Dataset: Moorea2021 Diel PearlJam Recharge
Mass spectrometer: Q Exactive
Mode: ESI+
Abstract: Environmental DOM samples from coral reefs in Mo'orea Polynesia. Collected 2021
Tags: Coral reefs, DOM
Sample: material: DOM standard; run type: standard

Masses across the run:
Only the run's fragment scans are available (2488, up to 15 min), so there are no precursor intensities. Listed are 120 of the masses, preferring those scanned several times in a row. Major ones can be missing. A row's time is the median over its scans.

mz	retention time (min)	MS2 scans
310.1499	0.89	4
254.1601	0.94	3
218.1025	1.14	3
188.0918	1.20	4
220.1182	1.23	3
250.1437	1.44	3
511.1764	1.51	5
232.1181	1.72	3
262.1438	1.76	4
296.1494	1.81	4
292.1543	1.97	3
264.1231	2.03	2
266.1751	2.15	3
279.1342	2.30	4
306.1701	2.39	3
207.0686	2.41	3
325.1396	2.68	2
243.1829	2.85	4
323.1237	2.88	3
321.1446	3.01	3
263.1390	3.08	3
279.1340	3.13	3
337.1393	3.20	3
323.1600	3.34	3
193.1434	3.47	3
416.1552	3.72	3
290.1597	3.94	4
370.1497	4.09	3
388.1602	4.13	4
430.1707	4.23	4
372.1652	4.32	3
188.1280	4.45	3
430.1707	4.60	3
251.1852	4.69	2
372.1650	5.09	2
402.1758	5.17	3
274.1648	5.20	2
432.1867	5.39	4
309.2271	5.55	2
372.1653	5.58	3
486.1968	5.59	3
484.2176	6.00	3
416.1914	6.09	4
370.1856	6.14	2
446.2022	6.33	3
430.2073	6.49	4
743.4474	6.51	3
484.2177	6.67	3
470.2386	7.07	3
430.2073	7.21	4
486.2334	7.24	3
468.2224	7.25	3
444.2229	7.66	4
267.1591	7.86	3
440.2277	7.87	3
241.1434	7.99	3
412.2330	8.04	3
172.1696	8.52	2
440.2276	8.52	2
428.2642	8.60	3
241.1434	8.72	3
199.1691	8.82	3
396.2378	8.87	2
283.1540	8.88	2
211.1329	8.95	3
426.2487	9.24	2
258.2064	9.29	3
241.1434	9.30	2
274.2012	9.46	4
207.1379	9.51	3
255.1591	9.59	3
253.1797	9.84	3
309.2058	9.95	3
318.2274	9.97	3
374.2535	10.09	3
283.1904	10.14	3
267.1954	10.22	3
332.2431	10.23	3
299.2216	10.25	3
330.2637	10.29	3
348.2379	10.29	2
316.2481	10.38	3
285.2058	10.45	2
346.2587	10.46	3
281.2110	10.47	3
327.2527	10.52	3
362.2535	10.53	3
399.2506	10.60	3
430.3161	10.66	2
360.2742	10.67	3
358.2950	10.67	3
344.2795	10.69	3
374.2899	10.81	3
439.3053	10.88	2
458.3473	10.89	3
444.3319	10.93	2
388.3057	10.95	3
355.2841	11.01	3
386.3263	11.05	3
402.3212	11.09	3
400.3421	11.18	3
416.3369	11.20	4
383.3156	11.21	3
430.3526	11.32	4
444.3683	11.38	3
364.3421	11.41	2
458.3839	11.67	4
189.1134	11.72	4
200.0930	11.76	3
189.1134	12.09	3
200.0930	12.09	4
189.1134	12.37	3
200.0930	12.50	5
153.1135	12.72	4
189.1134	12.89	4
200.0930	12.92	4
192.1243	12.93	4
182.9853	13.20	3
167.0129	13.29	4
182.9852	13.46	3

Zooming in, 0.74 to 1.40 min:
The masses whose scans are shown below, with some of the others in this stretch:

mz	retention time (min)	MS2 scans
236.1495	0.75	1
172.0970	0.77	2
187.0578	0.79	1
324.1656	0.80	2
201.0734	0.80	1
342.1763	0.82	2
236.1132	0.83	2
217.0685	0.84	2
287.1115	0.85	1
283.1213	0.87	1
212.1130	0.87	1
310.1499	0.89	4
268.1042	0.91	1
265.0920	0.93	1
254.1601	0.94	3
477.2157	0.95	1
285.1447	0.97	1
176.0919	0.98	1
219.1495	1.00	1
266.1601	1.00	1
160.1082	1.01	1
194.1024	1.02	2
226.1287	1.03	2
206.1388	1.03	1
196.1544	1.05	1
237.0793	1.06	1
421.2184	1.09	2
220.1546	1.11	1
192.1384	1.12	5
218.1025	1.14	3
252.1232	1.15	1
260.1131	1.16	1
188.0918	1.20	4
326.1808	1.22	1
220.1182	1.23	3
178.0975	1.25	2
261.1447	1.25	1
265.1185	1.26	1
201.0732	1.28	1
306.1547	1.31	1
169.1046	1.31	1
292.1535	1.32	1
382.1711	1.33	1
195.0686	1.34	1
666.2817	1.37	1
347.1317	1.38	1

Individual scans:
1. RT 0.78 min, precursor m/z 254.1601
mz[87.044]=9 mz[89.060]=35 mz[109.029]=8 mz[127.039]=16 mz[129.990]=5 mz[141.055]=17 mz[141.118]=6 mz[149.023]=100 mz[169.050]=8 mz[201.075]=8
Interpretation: By mass alone: 89.060 C4H9O2+. No formula scored well. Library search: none.

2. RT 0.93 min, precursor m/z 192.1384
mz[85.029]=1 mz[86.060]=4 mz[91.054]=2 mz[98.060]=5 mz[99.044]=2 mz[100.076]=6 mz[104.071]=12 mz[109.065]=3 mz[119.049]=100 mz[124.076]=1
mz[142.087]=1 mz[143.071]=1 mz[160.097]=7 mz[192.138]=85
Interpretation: Composition C12H18NO+; not identified further. (p = 1.00). Likely class: Benzene and substituted derivatives.
Peak formulas, by exact mass: m/z 98.060 C5H8NO+ loss of C7H10 | m/z 100.076 C5H10NO+ loss of C7H8 | m/z 119.049 C8H7O+ loss of C4H11N | m/z 192.138 C12H18NO+ precursor

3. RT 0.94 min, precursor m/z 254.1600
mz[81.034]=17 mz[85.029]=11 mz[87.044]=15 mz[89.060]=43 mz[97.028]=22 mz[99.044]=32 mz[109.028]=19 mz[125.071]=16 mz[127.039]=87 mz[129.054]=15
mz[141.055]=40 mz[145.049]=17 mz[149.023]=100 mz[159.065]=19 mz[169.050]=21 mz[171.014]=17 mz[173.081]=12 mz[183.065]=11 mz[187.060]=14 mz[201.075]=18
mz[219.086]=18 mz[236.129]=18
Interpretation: By mass alone: 125.071 C6H9N2O+, 89.060 C4H9O2+. No formula scored well. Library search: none.

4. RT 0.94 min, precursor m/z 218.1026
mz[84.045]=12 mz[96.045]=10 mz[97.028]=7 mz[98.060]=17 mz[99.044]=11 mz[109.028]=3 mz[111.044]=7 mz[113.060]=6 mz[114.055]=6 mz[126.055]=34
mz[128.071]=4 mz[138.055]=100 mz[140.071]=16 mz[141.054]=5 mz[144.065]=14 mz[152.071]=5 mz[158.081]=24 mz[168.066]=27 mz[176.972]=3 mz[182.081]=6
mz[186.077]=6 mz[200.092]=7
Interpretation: Composition C9H16NO5+; not identified further. (p = 1.00).
Peak formulas, by exact mass: m/z 84.045 C4H6NO+ loss of C5H10O4 | m/z 96.045 C5H6NO+ loss of C4H10O4 | m/z 97.028 C5H5O2+ loss of C4H11NO3 | m/z 98.060 C5H8NO+ loss of C4H8O4 | m/z 99.044 C5H7O2+ loss of C4H9NO3 | m/z 111.044 C6H7O2+ loss of C3H9NO3 | m/z 113.060 C6H9O2+ loss of C3H7NO3 | m/z 114.055 C5H8NO2+ loss of C4H8O3 | m/z 126.055 C6H8NO2+ loss of C3H8O3 | m/z 128.071 C6H10NO2+ loss of C3H6O3 | m/z 138.055 C7H8NO2+ | m/z 140.071 C7H10NO2+ loss of C2H6O3 | m/z 141.054 C7H9O3+ loss of C2H7NO2 | m/z 144.065 C6H10NO3+ loss of C3H6O2 | m/z 152.071 C8H10NO2+ | m/z 158.081 C7H12NO3+ loss of C2H4O2 | m/z 168.066 C8H10NO3+ | m/z 182.081 C9H12NO3+ loss of 2 H2O | m/z 186.077 C8H12NO4+ loss of CH4O | m/z 200.092 C9H14NO4+ loss of H2O

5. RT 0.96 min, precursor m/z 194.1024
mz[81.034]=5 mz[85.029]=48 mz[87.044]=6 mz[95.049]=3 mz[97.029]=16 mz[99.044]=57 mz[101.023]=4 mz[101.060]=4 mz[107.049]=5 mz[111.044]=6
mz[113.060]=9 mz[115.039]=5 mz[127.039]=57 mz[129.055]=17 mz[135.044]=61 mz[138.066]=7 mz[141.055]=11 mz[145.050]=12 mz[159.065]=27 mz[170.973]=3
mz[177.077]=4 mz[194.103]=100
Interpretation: Ion C7H16NO5+, likely [M+NH4]+ of C7H12O5; structure open. (p = 0.97).
Peak formulas, by exact mass: m/z 81.034 C5H5O+ | m/z 85.029 C4H5O2+ | m/z 87.044 C4H7O2+ loss of C3H9NO3 | m/z 95.049 C6H7O+ | m/z 97.029 C5H5O2+ | m/z 99.044 C5H7O2+ | m/z 101.023 C4H5O3+ | m/z 101.060 C5H9O2+ loss of C2H7NO3 | m/z 111.044 C6H7O2+ | m/z 113.060 C6H9O2+ | m/z 115.039 C5H7O3+ | m/z 127.039 C6H7O3+ | m/z 129.055 C6H9O3+ | m/z 141.055 C7H9O3+ loss of 2 H2O + NH3 | m/z 145.050 C6H9O4+ | m/z 159.065 C7H11O4+ loss of H2O + NH3 | m/z 177.077 C7H13O5+ loss of NH3 | m/z 194.103 C7H16NO5+ precursor

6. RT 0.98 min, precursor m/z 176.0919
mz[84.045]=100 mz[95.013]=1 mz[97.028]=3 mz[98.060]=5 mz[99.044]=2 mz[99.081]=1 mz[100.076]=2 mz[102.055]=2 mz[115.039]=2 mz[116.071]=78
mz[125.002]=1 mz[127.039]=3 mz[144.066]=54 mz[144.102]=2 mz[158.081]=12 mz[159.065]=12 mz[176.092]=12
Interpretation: Tentatively dimethyl 2-aminopentanedioate, COC(=O)CCC(N)C(=O)OC (C7H13NO4, [M+H]+). (p = 0.70). Likely class: Carboxylic acids and derivatives.
Peak formulas, by exact mass: m/z 84.045 C4H6NO+ loss of C3H8O3 | m/z 98.060 C5H8NO+ loss of C2H6O3 | m/z 116.071 C5H10NO2+ loss of C2H4O2 | m/z 144.066 C6H10NO3+ loss of CH4O | m/z 158.081 C7H12NO3+ loss of H2O | m/z 159.065 C7H11O4+ loss of NH3 | m/z 176.092 C7H14NO4+ precursor
Chance of each structure for C7H13NO4 [M+H]+: dimethyl 2-aminopentanedioate, COC(=O)CCC(N)C(=O)OC: 0.70 | something else: 0.30

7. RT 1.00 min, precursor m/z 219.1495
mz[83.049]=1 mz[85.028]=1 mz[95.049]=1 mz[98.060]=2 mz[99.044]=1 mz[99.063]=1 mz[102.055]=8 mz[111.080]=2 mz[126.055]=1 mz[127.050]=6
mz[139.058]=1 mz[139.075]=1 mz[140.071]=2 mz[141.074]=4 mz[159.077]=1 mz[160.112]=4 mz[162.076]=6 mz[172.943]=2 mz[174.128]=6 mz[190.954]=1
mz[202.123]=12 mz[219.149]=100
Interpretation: Tentative composition C13H19N2O+.

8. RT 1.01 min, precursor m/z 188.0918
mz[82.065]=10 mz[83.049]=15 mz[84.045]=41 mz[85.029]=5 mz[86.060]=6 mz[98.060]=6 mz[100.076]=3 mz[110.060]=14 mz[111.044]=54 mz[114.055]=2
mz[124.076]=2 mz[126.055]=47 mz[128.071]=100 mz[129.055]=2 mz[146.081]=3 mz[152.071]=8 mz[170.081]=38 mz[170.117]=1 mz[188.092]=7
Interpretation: Composition C8H14NO4+; not identified further. (p = 1.00). Likely class: Organooxygen compounds. Possibly formed in the source.
Peak formulas, by exact mass: m/z 82.065 C5H8N+ loss of C3H6O4 | m/z 83.049 C5H7O+ loss of C3H7NO3 | m/z 84.045 C4H6NO+ loss of C4H8O3 | m/z 85.029 C4H5O2+ loss of C4H9NO2 | m/z 86.060 C4H8NO+ loss of C4H6O3 | m/z 98.060 C5H8NO+ loss of C3H6O3 | m/z 110.060 C6H8NO+ loss of C2H6O3 | m/z 111.044 C6H7O2+ loss of C2H7NO2 | m/z 126.055 C6H8NO2+ loss of C2H6O2 | m/z 128.071 C6H10NO2+ loss of C2H4O2 | m/z 152.071 C8H10NO2+ loss of 2 H2O | m/z 170.081 C8H12NO3+ loss of H2O | m/z 188.092 C8H14NO4+ precursor

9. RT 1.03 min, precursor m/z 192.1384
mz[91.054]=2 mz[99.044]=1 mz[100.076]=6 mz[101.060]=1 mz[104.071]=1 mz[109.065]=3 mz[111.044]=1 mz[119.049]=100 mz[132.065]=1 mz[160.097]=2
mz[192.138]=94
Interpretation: Composition C12H18NO+; not identified further. (p = 1.00). Likely class: Benzene and substituted derivatives.
Peak formulas, by exact mass: m/z 100.076 C5H10NO+ loss of C7H8 | m/z 119.049 C8H7O+ loss of C4H11N | m/z 192.138 C12H18NO+ precursor

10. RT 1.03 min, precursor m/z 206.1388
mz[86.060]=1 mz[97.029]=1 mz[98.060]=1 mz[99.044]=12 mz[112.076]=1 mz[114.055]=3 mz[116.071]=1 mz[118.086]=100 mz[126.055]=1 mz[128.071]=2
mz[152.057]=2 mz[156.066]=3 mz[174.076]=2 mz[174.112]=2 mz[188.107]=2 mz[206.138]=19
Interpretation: Ion C9H20NO4+, likely [M+H]+ of C9H19NO4; structure open. (p = 0.77).
Peak formulas, by exact mass: m/z 99.044 C5H7O2+ | m/z 118.086 C5H12NO2+ loss of C4H8O2 | m/z 206.138 C9H20NO4+ precursor

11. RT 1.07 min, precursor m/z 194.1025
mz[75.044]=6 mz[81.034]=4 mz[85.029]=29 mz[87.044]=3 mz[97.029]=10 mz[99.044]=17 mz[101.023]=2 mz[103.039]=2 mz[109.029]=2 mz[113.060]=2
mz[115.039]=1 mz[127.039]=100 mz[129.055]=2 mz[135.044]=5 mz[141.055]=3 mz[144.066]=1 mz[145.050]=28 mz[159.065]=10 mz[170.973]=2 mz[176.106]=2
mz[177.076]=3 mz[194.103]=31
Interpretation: Ion C7H16NO5+, likely [M+NH4]+ of C7H12O5; structure open. (p = 0.96).
Peak formulas, by exact mass: m/z 75.044 C3H7O2+ loss of C4H9NO3 | m/z 85.029 C4H5O2+ | m/z 97.029 C5H5O2+ | m/z 99.044 C5H7O2+ | m/z 127.039 C6H7O3+ | m/z 145.050 C6H9O4+ | m/z 159.065 C7H11O4+ loss of H2O + NH3 | m/z 194.103 C7H16NO5+ precursor

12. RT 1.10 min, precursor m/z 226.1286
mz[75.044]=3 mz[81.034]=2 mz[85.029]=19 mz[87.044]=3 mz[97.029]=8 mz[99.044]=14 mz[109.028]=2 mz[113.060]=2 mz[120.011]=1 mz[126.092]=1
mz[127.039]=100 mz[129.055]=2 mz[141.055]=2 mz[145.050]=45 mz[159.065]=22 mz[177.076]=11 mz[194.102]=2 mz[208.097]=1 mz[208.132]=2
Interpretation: Ion C8H20NO6+, likely [M+NH4]+ of C8H16O6; structure open. (p = 0.98). Likely class: Organooxygen compounds.
Peak formulas, by exact mass: m/z 85.029 C4H5O2+ | m/z 97.029 C5H5O2+ | m/z 99.044 C5H7O2+ | m/z 127.039 C6H7O3+ | m/z 145.050 C6H9O4+ | m/z 159.065 C7H11O4+ | m/z 177.076 C7H13O5+

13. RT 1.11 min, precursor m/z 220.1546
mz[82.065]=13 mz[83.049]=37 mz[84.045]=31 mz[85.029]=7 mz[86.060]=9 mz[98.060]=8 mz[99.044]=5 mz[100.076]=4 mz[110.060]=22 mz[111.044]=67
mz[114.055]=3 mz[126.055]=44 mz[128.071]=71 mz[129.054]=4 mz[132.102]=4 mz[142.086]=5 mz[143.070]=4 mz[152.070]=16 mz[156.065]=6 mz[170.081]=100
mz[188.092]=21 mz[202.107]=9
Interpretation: Ion C10H22NO4+, likely [M+H]+ of C10H21NO4; structure open.

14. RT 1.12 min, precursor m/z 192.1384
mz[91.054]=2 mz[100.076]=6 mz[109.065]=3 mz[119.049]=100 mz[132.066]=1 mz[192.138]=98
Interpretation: Composition C12H18NO+; not identified further. (p = 1.00). Likely class: Benzene and substituted derivatives.
Peak formulas, by exact mass: m/z 100.076 C5H10NO+ loss of C7H8 | m/z 119.049 C8H7O+ loss of C4H11N | m/z 192.138 C12H18NO+ precursor

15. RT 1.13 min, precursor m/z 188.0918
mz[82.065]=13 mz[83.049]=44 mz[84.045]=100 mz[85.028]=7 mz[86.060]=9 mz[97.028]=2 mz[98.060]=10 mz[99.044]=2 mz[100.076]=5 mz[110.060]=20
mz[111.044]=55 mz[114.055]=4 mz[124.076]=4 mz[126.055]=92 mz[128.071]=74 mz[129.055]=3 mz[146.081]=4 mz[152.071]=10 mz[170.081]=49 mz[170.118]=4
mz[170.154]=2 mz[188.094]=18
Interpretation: Composition C8H14NO4+; not identified further. (p = 1.00). Likely class: Organooxygen compounds.
Peak formulas, by exact mass: m/z 82.065 C5H8N+ loss of C3H6O4 | m/z 83.049 C5H7O+ loss of C3H7NO3 | m/z 84.045 C4H6NO+ loss of C4H8O3 | m/z 85.028 C4H5O2+ loss of C4H9NO2 | m/z 86.060 C4H8NO+ loss of C4H6O3 | m/z 98.060 C5H8NO+ loss of C3H6O3 | m/z 100.076 C5H10NO+ loss of C3H4O3 | m/z 110.060 C6H8NO+ loss of C2H6O3 | m/z 111.044 C6H7O2+ loss of C2H7NO2 | m/z 124.076 C7H10NO+ loss of CH2O2 + H2O | m/z 126.055 C6H8NO2+ loss of C2H6O2 | m/z 128.071 C6H10NO2+ loss of C2H4O2 | m/z 146.081 C6H12NO3+ loss of C2H2O | m/z 152.071 C8H10NO2+ loss of 2 H2O | m/z 170.081 C8H12NO3+ loss of H2O | m/z 188.094 C8H14NO4+ precursor

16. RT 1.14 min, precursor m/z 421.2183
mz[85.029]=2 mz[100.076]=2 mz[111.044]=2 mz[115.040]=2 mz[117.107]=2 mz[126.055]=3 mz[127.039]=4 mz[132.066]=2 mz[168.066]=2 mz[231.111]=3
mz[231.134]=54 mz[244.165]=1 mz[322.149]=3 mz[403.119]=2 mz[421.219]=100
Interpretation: By mass alone: 127.039 C6H7O3+, 126.055 C6H8NO2+. Tentative formulas, best first: C18H33N2O9+, score 0.31. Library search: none.

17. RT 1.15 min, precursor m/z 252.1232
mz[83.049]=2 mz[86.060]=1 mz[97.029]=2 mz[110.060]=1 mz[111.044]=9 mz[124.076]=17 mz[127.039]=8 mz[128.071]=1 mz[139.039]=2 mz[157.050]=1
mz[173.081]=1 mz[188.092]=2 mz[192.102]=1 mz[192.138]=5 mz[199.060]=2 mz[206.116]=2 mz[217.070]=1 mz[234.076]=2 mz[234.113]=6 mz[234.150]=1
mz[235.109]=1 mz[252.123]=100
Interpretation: Ion C13H18NO4+, likely [M+H]+ of C13H17NO4; structure open. (p = 0.88).
Peak formulas, by exact mass: m/z 83.049 C5H7O+ loss of C8H11NO3 | m/z 86.060 C4H8NO+ loss of C9H10O3 | m/z 97.029 C5H5O2+ loss of C8H13NO2 | m/z 110.060 C6H8NO+ loss of C7H10O3 | m/z 111.044 C6H7O2+ loss of C7H11NO2 | m/z 124.076 C7H10NO+ loss of C6H8O3 | m/z 127.039 C6H7O3+ loss of C7H11NO | m/z 128.071 C6H10NO2+ loss of C7H8O2 | m/z 139.039 C7H7O3+ loss of C6H11NO | m/z 157.050 C7H9O4+ loss of C6H9N | m/z 173.081 C8H13O4+ loss of C5H5N | m/z 188.092 C8H14NO4+ loss of C5H4 | m/z 192.102 C11H14NO2+ loss of C2H4O2 | m/z 234.113 C13H16NO3+ loss of H2O | m/z 252.123 C13H18NO4+ precursor

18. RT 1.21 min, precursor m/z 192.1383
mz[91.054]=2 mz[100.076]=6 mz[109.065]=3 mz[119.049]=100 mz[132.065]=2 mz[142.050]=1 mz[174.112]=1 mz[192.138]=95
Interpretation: Composition C12H18NO+; not identified further. (p = 1.00). Likely class: Benzene and substituted derivatives.
Peak formulas, by exact mass: m/z 100.076 C5H10NO+ loss of C7H8 | m/z 119.049 C8H7O+ loss of C4H11N | m/z 192.138 C12H18NO+ precursor

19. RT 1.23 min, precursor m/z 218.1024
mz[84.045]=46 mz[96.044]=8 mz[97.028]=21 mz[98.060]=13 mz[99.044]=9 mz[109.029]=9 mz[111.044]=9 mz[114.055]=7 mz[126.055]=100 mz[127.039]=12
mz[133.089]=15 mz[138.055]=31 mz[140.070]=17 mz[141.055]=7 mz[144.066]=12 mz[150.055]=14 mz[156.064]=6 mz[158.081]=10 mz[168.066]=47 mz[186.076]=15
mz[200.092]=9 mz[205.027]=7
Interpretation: Composition C9H16NO5+; not identified further. (p = 1.00).
Peak formulas, by exact mass: m/z 84.045 C4H6NO+ loss of C5H10O4 | m/z 96.044 C5H6NO+ loss of C4H10O4 | m/z 97.028 C5H5O2+ loss of C4H11NO3 | m/z 98.060 C5H8NO+ loss of C4H8O4 | m/z 99.044 C5H7O2+ loss of C4H9NO3 | m/z 109.029 C6H5O2+ | m/z 111.044 C6H7O2+ loss of C3H9NO3 | m/z 114.055 C5H8NO2+ loss of C4H8O3 | m/z 126.055 C6H8NO2+ loss of C3H8O3 | m/z 127.039 C6H7O3+ loss of C3H9NO2 | m/z 138.055 C7H8NO2+ | m/z 140.070 C7H10NO2+ loss of C2H6O3 | m/z 141.055 C7H9O3+ loss of C2H7NO2 | m/z 144.066 C6H10NO3+ loss of C3H6O2 | m/z 150.055 C8H8NO2+ | m/z 158.081 C7H12NO3+ loss of C2H4O2 | m/z 168.066 C8H10NO3+ | m/z 186.076 C8H12NO4+ loss of CH4O | m/z 200.092 C9H14NO4+ loss of H2O

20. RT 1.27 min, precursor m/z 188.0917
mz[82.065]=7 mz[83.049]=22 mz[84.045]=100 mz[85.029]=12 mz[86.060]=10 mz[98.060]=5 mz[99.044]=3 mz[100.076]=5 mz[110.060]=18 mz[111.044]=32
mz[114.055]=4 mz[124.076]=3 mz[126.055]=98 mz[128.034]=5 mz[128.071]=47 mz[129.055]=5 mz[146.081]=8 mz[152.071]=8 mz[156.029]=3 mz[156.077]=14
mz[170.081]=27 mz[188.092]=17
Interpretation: Composition C8H14NO4+; not identified further. (p = 1.00). Likely class: Organooxygen compounds. Possibly formed in the source.
Peak formulas, by exact mass: m/z 82.065 C5H8N+ loss of C3H6O4 | m/z 83.049 C5H7O+ loss of C3H7NO3 | m/z 84.045 C4H6NO+ loss of C4H8O3 | m/z 85.029 C4H5O2+ loss of C4H9NO2 | m/z 86.060 C4H8NO+ loss of C4H6O3 | m/z 98.060 C5H8NO+ loss of C3H6O3 | m/z 100.076 C5H10NO+ loss of C3H4O3 | m/z 110.060 C6H8NO+ loss of C2H6O3 | m/z 111.044 C6H7O2+ loss of C2H7NO2 | m/z 126.055 C6H8NO2+ loss of C2H6O2 | m/z 128.034 C5H6NO3+ loss of C3H8O | m/z 128.071 C6H10NO2+ loss of C2H4O2 | m/z 129.055 C6H9O3+ loss of C2H5NO | m/z 146.081 C6H12NO3+ loss of C2H2O | m/z 152.071 C8H10NO2+ loss of 2 H2O | m/z 170.081 C8H12NO3+ loss of H2O | m/z 188.092 C8H14NO4+ precursor

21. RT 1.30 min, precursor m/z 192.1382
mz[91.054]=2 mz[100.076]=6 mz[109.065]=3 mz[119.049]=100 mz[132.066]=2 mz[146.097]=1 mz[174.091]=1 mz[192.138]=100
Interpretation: Composition C12H18NO+; not identified further. (p = 1.00). Likely class: Benzene and substituted derivatives.
Peak formulas, by exact mass: m/z 100.076 C5H10NO+ loss of C7H8 | m/z 119.049 C8H7O+ loss of C4H11N | m/z 192.138 C12H18NO+ precursor

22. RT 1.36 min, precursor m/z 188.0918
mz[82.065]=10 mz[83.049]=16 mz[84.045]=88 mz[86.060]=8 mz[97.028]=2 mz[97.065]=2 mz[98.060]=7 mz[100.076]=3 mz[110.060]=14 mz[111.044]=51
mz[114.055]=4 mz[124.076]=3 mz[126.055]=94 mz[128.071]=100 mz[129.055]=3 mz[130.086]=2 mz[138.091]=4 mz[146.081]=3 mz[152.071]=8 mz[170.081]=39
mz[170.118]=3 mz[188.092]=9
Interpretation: Composition C8H14NO4+; not identified further. (p = 1.00). Likely class: Organooxygen compounds. Possibly formed in the source.
Peak formulas, by exact mass: m/z 82.065 C5H8N+ loss of C3H6O4 | m/z 83.049 C5H7O+ loss of C3H7NO3 | m/z 84.045 C4H6NO+ loss of C4H8O3 | m/z 86.060 C4H8NO+ loss of C4H6O3 | m/z 98.060 C5H8NO+ loss of C3H6O3 | m/z 110.060 C6H8NO+ loss of C2H6O3 | m/z 111.044 C6H7O2+ loss of C2H7NO2 | m/z 114.055 C5H8NO2+ loss of C3H6O2 | m/z 126.055 C6H8NO2+ loss of C2H6O2 | m/z 128.071 C6H10NO2+ loss of C2H4O2 | m/z 152.071 C8H10NO2+ loss of 2 H2O | m/z 170.081 C8H12NO3+ loss of H2O | m/z 188.092 C8H14NO4+ precursor

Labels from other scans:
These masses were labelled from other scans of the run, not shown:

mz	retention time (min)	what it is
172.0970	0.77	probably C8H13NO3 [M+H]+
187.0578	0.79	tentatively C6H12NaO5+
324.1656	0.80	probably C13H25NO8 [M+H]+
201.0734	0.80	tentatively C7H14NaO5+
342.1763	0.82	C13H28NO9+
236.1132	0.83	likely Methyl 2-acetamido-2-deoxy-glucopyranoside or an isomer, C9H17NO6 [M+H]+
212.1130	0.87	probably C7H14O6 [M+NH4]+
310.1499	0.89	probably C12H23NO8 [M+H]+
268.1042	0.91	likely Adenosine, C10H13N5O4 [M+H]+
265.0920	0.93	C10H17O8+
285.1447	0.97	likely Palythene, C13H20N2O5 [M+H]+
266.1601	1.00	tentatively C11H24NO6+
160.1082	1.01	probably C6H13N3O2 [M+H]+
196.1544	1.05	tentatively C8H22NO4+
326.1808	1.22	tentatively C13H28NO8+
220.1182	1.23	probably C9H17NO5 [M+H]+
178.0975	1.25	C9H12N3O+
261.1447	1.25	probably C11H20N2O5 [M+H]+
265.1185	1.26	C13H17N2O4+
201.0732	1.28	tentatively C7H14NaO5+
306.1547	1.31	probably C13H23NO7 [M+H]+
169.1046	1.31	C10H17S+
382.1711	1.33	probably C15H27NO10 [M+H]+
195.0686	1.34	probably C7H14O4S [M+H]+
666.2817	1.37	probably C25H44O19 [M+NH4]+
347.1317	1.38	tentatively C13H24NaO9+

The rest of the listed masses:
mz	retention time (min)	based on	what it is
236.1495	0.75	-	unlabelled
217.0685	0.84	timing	probably [M+Na]+ of the molecule that gives 212.1130 (C7H14O6)
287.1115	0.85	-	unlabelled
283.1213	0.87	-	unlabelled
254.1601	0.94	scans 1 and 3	unlabelled
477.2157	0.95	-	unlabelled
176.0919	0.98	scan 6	tentatively dimethyl 2-aminopentanedioate, C7H13NO4 [M+H]+
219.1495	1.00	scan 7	tentatively C13H19N2O+
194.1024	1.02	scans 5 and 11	probably C7H12O5 [M+NH4]+
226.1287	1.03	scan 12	probably C8H16O6 [M+NH4]+
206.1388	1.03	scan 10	probably C9H19NO4 [M+H]+
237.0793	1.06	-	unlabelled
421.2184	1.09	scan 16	unlabelled
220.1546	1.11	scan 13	probably C10H21NO4 [M+H]+
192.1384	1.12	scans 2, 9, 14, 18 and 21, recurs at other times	C12H18NO+ (perhaps background, or a peak's tail)
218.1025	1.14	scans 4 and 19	C9H16NO5+
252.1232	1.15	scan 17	probably C13H17NO4 [M+H]+
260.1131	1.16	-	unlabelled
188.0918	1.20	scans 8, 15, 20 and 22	C8H14NO4+
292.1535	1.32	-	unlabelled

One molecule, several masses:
- At 0.87 min, 2 masses probably come from one molecule, C7H14O6: 212.1130 [M+NH4]+ and 217.0685 [M+Na]+.